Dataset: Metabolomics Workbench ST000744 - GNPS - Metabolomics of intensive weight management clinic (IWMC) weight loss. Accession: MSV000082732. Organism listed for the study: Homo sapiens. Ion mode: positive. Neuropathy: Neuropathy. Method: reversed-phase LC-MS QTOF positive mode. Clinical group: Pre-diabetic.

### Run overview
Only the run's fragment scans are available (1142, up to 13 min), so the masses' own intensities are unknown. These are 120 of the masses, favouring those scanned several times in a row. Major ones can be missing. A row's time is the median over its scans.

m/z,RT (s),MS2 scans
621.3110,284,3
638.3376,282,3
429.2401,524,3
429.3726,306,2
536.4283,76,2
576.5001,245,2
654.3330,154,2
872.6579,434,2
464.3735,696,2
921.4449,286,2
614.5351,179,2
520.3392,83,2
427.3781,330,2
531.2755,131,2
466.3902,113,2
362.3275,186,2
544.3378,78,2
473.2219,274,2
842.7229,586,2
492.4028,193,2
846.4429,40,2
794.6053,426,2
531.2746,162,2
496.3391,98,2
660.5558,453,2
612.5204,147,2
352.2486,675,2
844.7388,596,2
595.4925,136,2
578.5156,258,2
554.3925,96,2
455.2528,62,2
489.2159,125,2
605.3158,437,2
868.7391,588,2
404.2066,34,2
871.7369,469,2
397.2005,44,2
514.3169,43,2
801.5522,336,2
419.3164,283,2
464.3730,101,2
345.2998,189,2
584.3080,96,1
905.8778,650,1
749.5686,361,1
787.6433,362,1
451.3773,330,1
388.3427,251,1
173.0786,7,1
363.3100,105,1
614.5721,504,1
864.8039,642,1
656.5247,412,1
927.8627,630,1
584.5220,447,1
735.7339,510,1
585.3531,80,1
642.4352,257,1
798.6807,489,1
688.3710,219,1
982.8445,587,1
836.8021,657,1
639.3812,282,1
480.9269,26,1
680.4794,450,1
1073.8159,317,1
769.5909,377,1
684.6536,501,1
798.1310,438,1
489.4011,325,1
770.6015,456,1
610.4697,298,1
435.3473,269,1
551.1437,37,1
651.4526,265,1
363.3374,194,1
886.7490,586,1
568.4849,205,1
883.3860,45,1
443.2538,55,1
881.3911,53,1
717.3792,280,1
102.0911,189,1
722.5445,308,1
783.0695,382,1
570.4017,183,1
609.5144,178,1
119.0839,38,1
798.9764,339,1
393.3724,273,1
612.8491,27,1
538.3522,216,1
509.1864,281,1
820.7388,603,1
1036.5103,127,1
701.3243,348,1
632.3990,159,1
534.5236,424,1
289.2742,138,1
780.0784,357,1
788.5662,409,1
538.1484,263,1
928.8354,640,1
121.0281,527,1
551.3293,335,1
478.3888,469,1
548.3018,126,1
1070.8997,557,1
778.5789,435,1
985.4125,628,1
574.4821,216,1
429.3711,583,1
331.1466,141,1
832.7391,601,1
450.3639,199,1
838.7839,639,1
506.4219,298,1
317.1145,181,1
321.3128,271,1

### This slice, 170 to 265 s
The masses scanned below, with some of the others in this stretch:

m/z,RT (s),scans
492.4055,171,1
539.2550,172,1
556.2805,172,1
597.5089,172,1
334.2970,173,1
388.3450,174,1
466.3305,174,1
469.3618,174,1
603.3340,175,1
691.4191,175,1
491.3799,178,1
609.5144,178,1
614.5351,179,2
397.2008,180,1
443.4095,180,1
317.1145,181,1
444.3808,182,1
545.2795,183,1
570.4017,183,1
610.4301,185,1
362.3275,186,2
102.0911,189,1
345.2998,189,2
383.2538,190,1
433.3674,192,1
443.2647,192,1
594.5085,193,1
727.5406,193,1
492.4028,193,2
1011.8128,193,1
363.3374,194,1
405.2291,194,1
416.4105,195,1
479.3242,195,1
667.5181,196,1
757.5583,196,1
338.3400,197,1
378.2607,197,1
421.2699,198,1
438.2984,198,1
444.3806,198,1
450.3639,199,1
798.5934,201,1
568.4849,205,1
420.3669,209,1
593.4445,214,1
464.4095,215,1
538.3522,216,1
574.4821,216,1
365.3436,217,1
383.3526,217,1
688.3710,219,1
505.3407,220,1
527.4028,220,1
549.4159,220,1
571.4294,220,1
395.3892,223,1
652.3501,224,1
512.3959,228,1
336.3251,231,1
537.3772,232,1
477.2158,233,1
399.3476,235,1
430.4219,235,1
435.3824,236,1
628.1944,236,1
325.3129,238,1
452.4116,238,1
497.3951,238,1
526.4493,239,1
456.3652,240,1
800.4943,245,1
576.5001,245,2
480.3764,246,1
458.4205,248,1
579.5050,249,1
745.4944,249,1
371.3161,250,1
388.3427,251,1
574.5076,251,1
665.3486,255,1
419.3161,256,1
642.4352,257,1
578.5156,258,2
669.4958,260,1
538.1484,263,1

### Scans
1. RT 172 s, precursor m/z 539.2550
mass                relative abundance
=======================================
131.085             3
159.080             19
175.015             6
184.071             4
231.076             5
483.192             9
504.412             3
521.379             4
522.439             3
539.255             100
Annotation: Losses from the precursor: C4H8 to 483.192. Fragments with one fitting formula: 131.085 C10H11+.

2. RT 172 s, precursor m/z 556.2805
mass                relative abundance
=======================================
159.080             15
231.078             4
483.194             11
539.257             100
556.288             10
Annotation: Candidate ion formulas, none certain: C30H42N3O5S+, score 0.08.

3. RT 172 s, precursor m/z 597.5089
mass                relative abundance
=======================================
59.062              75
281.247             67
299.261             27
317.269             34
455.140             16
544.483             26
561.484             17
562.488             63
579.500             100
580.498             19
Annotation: Tentative composition C36H69O6+.
Assigned peaks: 281.247 = C18H33O2+; 317.269 = C18H37O4+; 544.483 = C36H64O3+•; 561.484 = C36H65O4+ (2 H2O lost); 579.500 = C36H67O5+ (H2O lost)

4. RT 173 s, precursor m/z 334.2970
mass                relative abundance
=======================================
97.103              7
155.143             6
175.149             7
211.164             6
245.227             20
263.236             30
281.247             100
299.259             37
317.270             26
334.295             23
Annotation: Tentatively 9,10-Dihydroxystearic acid, CCCCCCCCC(O)C(O)CCCCCCCC(=O)O or a related isomer (C18H36O4, [M+NH4]+). Likely class: Fatty Acyls.
Assigned peaks: 155.143 = C10H19O+; 175.149 = C13H19+; 245.227 = C18H29+; 263.236 = C18H31O+; 281.247 = C18H33O2+ (2 H2O + NH3 lost); 299.259 = C18H35O3+ (H2O + NH3 lost); 317.270 = C18H37O4+ (NH3 lost); 334.295 = C18H40NO4+ precursor

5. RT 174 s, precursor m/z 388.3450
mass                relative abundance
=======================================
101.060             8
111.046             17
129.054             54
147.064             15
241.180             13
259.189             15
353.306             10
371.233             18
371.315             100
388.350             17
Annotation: [M+NH4]+ of C22H42O4, probably Di(2-ethylhexyl) adipate, CCCCC(CC)COC(=O)CCCCC(=O)OCC(CC)CCCC. Likely class: Fatty Acyls.
Assigned peaks: 101.060 = C5H9O2+; 129.054 = C6H9O3+; 147.064 = C6H11O4+; 259.189 = C14H27O4+; 353.306 = C22H41O3+ (H2O + NH3 lost); 371.315 = C22H43O4+ (NH3 lost)
Candidates for C22H42O4 [M+NH4]+, with the chance of each: Di(2-ethylhexyl) adipate, CCCCC(CC)COC(=O)CCCCC(=O)OCC(CC)CCCC, p=0.84; Dioctyl adipate, CCCCCCCCOC(=O)CCCCC(=O)OCCCCCCCC, p=0.07; something else, p=0.09

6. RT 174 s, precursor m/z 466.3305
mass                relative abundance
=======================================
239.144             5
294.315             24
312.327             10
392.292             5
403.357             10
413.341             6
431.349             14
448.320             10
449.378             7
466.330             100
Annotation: Probably LPE O-18:1, C23H48NO6P, as [M+H]+.
Assigned peaks: 239.144 = C17H19O+; 294.315 = C20H40N+; 312.327 = C20H42NO+; 392.292 = C20H43NO4P+ (C3H6O2 lost); 448.320 = C23H47NO5P+ (H2O lost); 466.330 = C23H49NO6P+ precursor

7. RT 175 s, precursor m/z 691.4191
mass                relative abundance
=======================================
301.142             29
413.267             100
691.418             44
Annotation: Tentative composition C40H60NaO8+. A better scan would help confirm this.

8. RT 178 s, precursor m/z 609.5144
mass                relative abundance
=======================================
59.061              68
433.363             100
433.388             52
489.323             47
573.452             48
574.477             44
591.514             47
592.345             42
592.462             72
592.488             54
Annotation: Losses from the precursor: NH3 to 592.488, H2O + NH3 to 574.477. Fragments with one fitting formula: 59.061 C2H7N2+.

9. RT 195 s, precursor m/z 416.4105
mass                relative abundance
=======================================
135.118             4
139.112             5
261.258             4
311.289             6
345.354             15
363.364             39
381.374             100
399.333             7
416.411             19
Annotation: C25H54NO3+; most likely C25H50O3 as [M+NH4]+. No structure assigned. Likely class: Fatty Acyls.
Assigned peaks: 135.118 = C10H15+; 139.112 = C9H15O+; 363.364 = C25H47O+ (2 H2O + NH3 lost); 381.374 = C25H49O2+ (H2O + NH3 lost); 416.411 = C25H54NO3+ precursor
Candidates for C25H50O3 [M+NH4]+, with the chance of each: 17-hydroxypentacosanoic acid, CCCCCCCCC(O)CCCCCCCCCCCCCCCC(=O)O, p=0.07; 13-hydroxypentacosanoic acid, CCCCCCCCCCCCC(O)CCCCCCCCCCCC(=O)O (in silico), p=0.07; 16-hydroxypentacosanoic acid, CCCCCCCCCC(O)CCCCCCCCCCCCCCC(=O)O, p=0.06; 18-hydroxypentacosanoic acid, CCCCCCCC(O)CCCCCCCCCCCCCCCCC(=O)O, p=0.05; 15-Hydroxy-pentacosanoic acid, CCCCCCCCCCC(O)CCCCCCCCCCCCCC(=O)O, p=0.05; something else, p=0.70

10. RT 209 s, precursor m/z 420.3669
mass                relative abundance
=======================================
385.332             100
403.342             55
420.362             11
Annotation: C23H50NO5+; most likely C23H46O5 as [M+NH4]+. No structure assigned.
Assigned peaks: 385.332 = C23H45O4+ (H2O + NH3 lost); 403.342 = C23H47O5+ (NH3 lost)
Candidates for C23H46O5 [M+NH4]+, with the chance of each: [3-hydroxy-2,2-bis(hydroxymethyl)propyl] octadecanoate, CCCCCCCCCCCCCCCCCC(=O)OCC(CO)(CO)CO, p=0.07; CC(C)CCCCCCCCCCCCCCC(=O)OCC(CO)(CO)CO, p=0.05; something else, p=0.88

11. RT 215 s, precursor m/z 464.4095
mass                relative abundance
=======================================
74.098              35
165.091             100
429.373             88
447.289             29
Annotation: C29H54NO3+; most likely C29H50O3 as [M+NH4]+. No structure assigned.
Assigned peaks: 165.091 = C10H13O2+; 429.373 = C29H49O2+ (H2O + NH3 lost)
Candidates for C29H50O3 [M+NH4]+, with the chance of each: Cc1c(C)c2c(c(C)c1O)CCC(C)(CCCC(C)CCCC(C)CCCC(C)(C)O)O2, p=0.25; 13-hydroxy-alpha-tocopherol, Cc1c(C)c2c(c(C)c1O)CCC(C)(CCCC(C)CCCC(C)CCCC(C)CO)O2, p=0.09; Tocopherylquinone, CC1=C(C)C(=O)C(CCC(C)(O)CCCC(C)CCCC(C)CCCC(C)C)=C(C)C1=O, p=0.08; Cc1c(C)c2c(c(C)c1O)CCC(C)(CCCC(C)CCCC(C)CCC(O)C(C)C)O2, p=0.05; Cc1c(C)c(O)c(C=CC(C)CCCC(C)CCCC(C)CCCC(C)(C)O)c(C)c1O, p=0.04; something else, p=0.49

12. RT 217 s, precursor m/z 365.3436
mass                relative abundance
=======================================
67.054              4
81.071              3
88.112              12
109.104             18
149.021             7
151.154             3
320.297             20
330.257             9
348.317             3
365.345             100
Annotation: Losses from the precursor: NH3 to 348.317. Fragments with one fitting formula: 88.112 C5H14N+, 81.071 C6H9+, 67.054 C5H7+.

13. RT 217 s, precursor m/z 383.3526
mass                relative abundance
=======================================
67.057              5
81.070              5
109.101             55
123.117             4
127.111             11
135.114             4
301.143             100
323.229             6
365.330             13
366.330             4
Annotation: Composition C24H47O3+; not identified further. This ion alone may not settle the call.

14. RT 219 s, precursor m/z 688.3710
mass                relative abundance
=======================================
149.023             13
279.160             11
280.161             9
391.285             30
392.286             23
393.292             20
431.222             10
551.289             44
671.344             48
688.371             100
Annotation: Losses from the precursor: NH3 to 671.344.

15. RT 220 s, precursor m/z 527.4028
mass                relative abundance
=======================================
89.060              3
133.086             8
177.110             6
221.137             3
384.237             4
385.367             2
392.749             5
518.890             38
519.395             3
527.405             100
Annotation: Fragments with one fitting formula: 133.086 C6H13O3+, 89.060 C4H9O2+. Often a marker: 133.086 (polyethylene glycol unit); isomers are possible.

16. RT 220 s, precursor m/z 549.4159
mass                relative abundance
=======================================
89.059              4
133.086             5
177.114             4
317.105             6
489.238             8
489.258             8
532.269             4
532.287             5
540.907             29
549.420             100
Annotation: Fragments with one fitting formula: 133.086 C6H13O3+, 89.059 C4H9O2+. Often a marker: 133.086 (polyethylene glycol unit); isomers are possible.

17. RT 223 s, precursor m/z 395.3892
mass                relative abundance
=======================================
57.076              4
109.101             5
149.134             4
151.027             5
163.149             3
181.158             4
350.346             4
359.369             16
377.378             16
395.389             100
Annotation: Tentative composition C26H51O2+.

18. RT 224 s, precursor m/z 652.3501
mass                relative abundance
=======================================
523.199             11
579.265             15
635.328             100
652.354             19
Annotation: Tentative composition C34H56NO7P2+.
Assigned peaks: 523.199 = C26H37O7P2+; 579.265 = C30H45O7P2+ (C4H11N lost); 635.328 = C34H53O7P2+ (NH3 lost); 652.354 = C34H56NO7P2+ precursor

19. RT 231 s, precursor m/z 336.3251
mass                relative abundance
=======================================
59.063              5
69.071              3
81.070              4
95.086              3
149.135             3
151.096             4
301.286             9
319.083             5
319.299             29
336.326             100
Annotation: Tentative composition C22H42NO+.
Assigned peaks: 81.070 = C6H9+; 95.086 = C7H11+; 319.299 = C22H39O+ (NH3 lost); 336.326 = C22H42NO+ precursor

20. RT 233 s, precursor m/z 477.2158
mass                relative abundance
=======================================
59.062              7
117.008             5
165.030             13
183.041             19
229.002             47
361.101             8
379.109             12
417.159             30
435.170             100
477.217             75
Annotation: Tentative composition C22H39O7P2+.
Assigned peaks: 165.030 = C5H10O4P+; 229.002 = C5H11O6P2+; 379.109 = C15H25O7P2+ (C7H14 lost); 417.159 = C19H31O6P2+ (C3H8O lost); 435.170 = C19H33O7P2+ (C3H6 lost); 477.217 = C22H39O7P2+ precursor

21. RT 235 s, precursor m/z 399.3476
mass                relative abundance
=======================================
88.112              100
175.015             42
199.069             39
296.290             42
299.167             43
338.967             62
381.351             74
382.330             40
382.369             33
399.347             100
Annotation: Fragments with one fitting formula: 88.112 C5H14N+.

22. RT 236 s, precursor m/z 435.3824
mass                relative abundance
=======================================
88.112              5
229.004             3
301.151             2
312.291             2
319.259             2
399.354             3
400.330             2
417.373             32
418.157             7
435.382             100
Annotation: Tentative composition C28H51O3+. This ion alone may not settle the call.
Assigned peaks: 417.373 = C28H49O2+ (H2O lost); 435.382 = C28H51O3+ precursor

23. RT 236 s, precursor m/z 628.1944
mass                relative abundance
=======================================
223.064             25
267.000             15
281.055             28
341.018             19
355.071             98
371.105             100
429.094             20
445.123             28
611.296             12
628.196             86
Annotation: Likely siloxane background ion.

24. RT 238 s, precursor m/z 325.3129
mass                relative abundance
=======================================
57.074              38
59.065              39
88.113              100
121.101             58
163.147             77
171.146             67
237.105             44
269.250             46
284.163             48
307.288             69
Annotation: Losses from the precursor: C4H8 to 269.250. Fragments with one fitting formula: 121.101 C9H13+, 88.113 C5H14N+.

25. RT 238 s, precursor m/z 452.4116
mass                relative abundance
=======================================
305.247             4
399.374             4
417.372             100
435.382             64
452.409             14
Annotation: C28H54NO3+; most likely C28H50O3 as [M+NH4]+. No structure assigned.
Assigned peaks: 417.372 = C28H49O2+ (H2O + NH3 lost); 435.382 = C28H51O3+ (NH3 lost); 452.409 = C28H54NO3+ precursor
Candidates for C28H50O3 [M+NH4]+, with the chance of each: 15-(5-nonylfuran-2-yl)pentadecanoic acid, CCCCCCCCCc1ccc(CCCCCCCCCCCCCCC(=O)O)o1, p=0.40; something else, p=0.60

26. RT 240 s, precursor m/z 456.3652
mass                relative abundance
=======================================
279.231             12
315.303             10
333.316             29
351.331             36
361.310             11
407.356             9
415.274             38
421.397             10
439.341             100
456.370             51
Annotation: C26H50NO5+; most likely C26H46O5 as [M+NH4]+. No structure assigned.
Assigned peaks: 279.231 = C18H31O2+; 315.303 = C23H39+; 333.316 = C23H41O+; 361.310 = C24H41O2+; 439.341 = C26H47O5+ (NH3 lost); 456.370 = C26H50NO5+ precursor
Candidates for C26H46O5 [M+NH4]+, with the chance of each: CCCCCCCCCCCCCCCCCC=C1CC(CO)(COC(C)=O)OC1=O, p=0.23; something else, p=0.77

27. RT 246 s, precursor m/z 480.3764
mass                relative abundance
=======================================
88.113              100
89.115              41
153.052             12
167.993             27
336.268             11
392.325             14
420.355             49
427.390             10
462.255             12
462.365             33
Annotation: Losses from the precursor: H2O to 462.365, C2H4O2 to 420.355. Fragments with one fitting formula: 88.113 C5H14N+.

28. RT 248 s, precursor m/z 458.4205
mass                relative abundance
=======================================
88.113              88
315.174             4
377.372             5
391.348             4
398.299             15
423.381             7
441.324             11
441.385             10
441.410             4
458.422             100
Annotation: Candidate ion formulas, none certain: C27H56NO4+, score 0.15. Fragments with one fitting formula: 88.113 C5H14N+.

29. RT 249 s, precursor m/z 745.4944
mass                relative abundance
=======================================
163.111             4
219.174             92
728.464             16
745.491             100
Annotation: [M+NH4]+ of C44H61N3O6; best candidate, uncertain: CC(C)(C)c1cc(Cn2c(=O)n(Cc3cc(C(C)(C)C)c(O)c(C(C)(C)C)c3)c(=O)n(Cc3cc(C(C)(C)C)c(O)c(C(C)(C)C)c3)c2=O)ccc1O. Likely class: Benzene and substituted derivatives.
Assigned peaks: 163.111 = C11H15O+; 219.174 = C15H23O+; 728.464 = C44H62N3O6+ (NH3 lost); 745.491 = C44H65N4O6+ precursor
Candidates for C44H61N3O6 [M+NH4]+, with the chance of each: CC(C)(C)c1cc(Cn2c(=O)n(Cc3cc(C(C)(C)C)c(O)c(C(C)(C)C)c3)c(=O)n(Cc3cc(C(C)(C)C)c(O)c(C(C)(C)C)c3)c2=O)ccc1O, p=0.67; something else, p=0.33

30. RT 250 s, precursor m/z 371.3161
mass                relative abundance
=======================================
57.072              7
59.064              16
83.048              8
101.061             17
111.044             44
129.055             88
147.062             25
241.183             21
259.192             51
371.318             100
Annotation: Composition C22H43O4+; not identified further. This ion alone may not settle the call.
Assigned peaks: 111.044 = C6H7O2+; 129.055 = C6H9O3+; 259.192 = C14H27O4+; 371.318 = C22H43O4+ precursor

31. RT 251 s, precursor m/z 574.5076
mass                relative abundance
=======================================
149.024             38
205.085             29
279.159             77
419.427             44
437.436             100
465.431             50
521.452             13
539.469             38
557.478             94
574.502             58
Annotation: Candidate ion formulas, none certain: C33H68NO6+, score 0.38. Losses from the precursor: H2O + NH3 to 539.469.

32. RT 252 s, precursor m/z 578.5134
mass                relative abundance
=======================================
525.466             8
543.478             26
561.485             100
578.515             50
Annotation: C36H68NO4+; most likely C36H64O4 as [M+NH4]+. No structure assigned. Likely class: Fatty Acyls.
Assigned peaks: 525.466 = C36H61O2+ (2 H2O + NH3 lost); 543.478 = C36H63O3+ (H2O + NH3 lost); 561.485 = C36H65O4+ (NH3 lost); 578.515 = C36H68NO4+ precursor

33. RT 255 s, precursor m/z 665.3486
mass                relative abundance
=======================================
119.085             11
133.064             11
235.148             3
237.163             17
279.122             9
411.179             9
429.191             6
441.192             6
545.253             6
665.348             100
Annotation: Candidate ion formulas, none certain: C42H49O7+, score 0.24. Fragments with one fitting formula: 119.085 C9H11+.

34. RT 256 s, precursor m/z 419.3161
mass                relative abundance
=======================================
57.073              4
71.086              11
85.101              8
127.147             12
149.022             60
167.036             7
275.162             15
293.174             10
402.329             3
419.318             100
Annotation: Tentative composition C26H43O4+. The call may need more than this one scan.

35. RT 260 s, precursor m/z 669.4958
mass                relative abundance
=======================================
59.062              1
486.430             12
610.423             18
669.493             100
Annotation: C35H71N2NaO6P+; most likely C35H71N2O6P as [M+Na]+. No structure assigned. Likely class: Sphingolipids.
Assigned peaks: 610.423 = C32H62NNaO6P+ (C3H9N lost); 669.493 = C35H71N2NaO6P+ precursor

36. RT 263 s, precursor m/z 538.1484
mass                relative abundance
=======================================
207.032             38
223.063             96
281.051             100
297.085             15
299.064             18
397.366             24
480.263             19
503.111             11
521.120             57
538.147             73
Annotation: Losses from the precursor: NH3 to 521.120, H2O + NH3 to 503.111.

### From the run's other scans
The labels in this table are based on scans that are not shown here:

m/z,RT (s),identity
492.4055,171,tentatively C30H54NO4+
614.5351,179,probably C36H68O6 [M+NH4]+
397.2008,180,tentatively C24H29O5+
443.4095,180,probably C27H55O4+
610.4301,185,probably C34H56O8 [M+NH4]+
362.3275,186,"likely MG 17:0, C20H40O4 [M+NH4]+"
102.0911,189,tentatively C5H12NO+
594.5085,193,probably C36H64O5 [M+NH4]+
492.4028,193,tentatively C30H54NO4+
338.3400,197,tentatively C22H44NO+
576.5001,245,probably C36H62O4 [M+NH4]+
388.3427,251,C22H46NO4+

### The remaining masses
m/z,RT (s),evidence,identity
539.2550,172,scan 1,unlabelled
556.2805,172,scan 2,unlabelled
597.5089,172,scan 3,tentatively C36H69O6+
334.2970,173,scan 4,"tentatively 9,10-Dihydroxystearic acid or an isomer, C18H36O4 [M+NH4]+"
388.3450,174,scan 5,"likely Di(2-ethylhexyl) adipate, C22H42O4 [M+NH4]+, usually a lab contaminant"
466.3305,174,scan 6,"likely LPE O-18:1, C23H48NO6P [M+H]+"
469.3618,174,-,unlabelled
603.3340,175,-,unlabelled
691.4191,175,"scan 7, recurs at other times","tentatively C40H60NaO8+ (perhaps background, or a peak's tail)"
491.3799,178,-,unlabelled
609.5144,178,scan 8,unlabelled
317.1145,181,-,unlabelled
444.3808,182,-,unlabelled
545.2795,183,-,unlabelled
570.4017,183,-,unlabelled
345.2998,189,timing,probably [M+H]+ of the molecule that gives 362.3275 (likely MG 17:0)
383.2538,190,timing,probably [M+K]+ of the molecule that gives 362.3275 (likely MG 17:0)
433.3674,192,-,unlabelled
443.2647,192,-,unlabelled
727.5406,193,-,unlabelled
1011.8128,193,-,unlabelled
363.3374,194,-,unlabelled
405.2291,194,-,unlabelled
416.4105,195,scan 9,probably C25H50O3 [M+NH4]+
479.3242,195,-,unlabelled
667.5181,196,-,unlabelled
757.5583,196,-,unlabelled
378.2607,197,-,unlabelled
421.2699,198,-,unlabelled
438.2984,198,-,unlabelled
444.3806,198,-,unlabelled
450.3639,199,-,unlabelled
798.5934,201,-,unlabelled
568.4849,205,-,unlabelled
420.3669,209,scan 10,probably C23H46O5 [M+NH4]+
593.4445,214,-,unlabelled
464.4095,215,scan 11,probably C29H50O3 [M+NH4]+
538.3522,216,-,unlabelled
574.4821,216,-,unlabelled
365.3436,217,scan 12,unlabelled
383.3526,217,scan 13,probably C24H47O3+
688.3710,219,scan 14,unlabelled
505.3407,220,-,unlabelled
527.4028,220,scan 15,unlabelled
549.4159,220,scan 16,unlabelled
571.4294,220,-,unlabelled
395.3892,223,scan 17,tentatively C26H51O2+
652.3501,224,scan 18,tentatively C34H56NO7P2+
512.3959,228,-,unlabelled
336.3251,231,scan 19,tentatively C22H42NO+
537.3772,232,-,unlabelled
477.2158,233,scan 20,tentatively C22H39O7P2+
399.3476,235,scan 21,unlabelled
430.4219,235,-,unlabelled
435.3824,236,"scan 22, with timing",probably [M+H]+ of the molecule that gives 452.4116 (C28H50O3)
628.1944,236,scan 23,probably a siloxane background ion
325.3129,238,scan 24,unlabelled
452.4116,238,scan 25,probably C28H50O3 [M+NH4]+
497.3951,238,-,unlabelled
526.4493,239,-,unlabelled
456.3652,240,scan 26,probably C26H46O5 [M+NH4]+
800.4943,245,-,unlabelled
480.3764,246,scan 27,unlabelled
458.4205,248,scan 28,unlabelled
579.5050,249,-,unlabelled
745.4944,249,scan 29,"tentatively CC(C)(C)c1cc(Cn2c(=O)n(Cc3cc(C(C)(C)C)c(O)c(C(C)(C)C)c3)c(=O)n(Cc3cc(C(C)(C)C)c(O)c(C(C)(C)C)c3)c2=O)ccc1O, C44H61N3O6 [M+NH4]+, usually a lab contaminant"
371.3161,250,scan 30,probably C22H43O4+
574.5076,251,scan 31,unlabelled
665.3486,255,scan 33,unlabelled
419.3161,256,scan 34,tentatively C26H43O4+
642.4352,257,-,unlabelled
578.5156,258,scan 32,probably C36H64O4 [M+NH4]+
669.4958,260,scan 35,probably C35H71N2O6P [M+Na]+
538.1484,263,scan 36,unlabelled

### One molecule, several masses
- At 186 s, 3 masses probably come from one molecule, likely MG 17:0 (C20H40O4): 362.3275 [M+NH4]+, 345.2998 [M+H]+ and 383.2538 [M+K]+.
- At 238 s, 2 masses probably come from one molecule, C28H50O3: 452.4116 [M+NH4]+ and 435.3824 [M+H]+.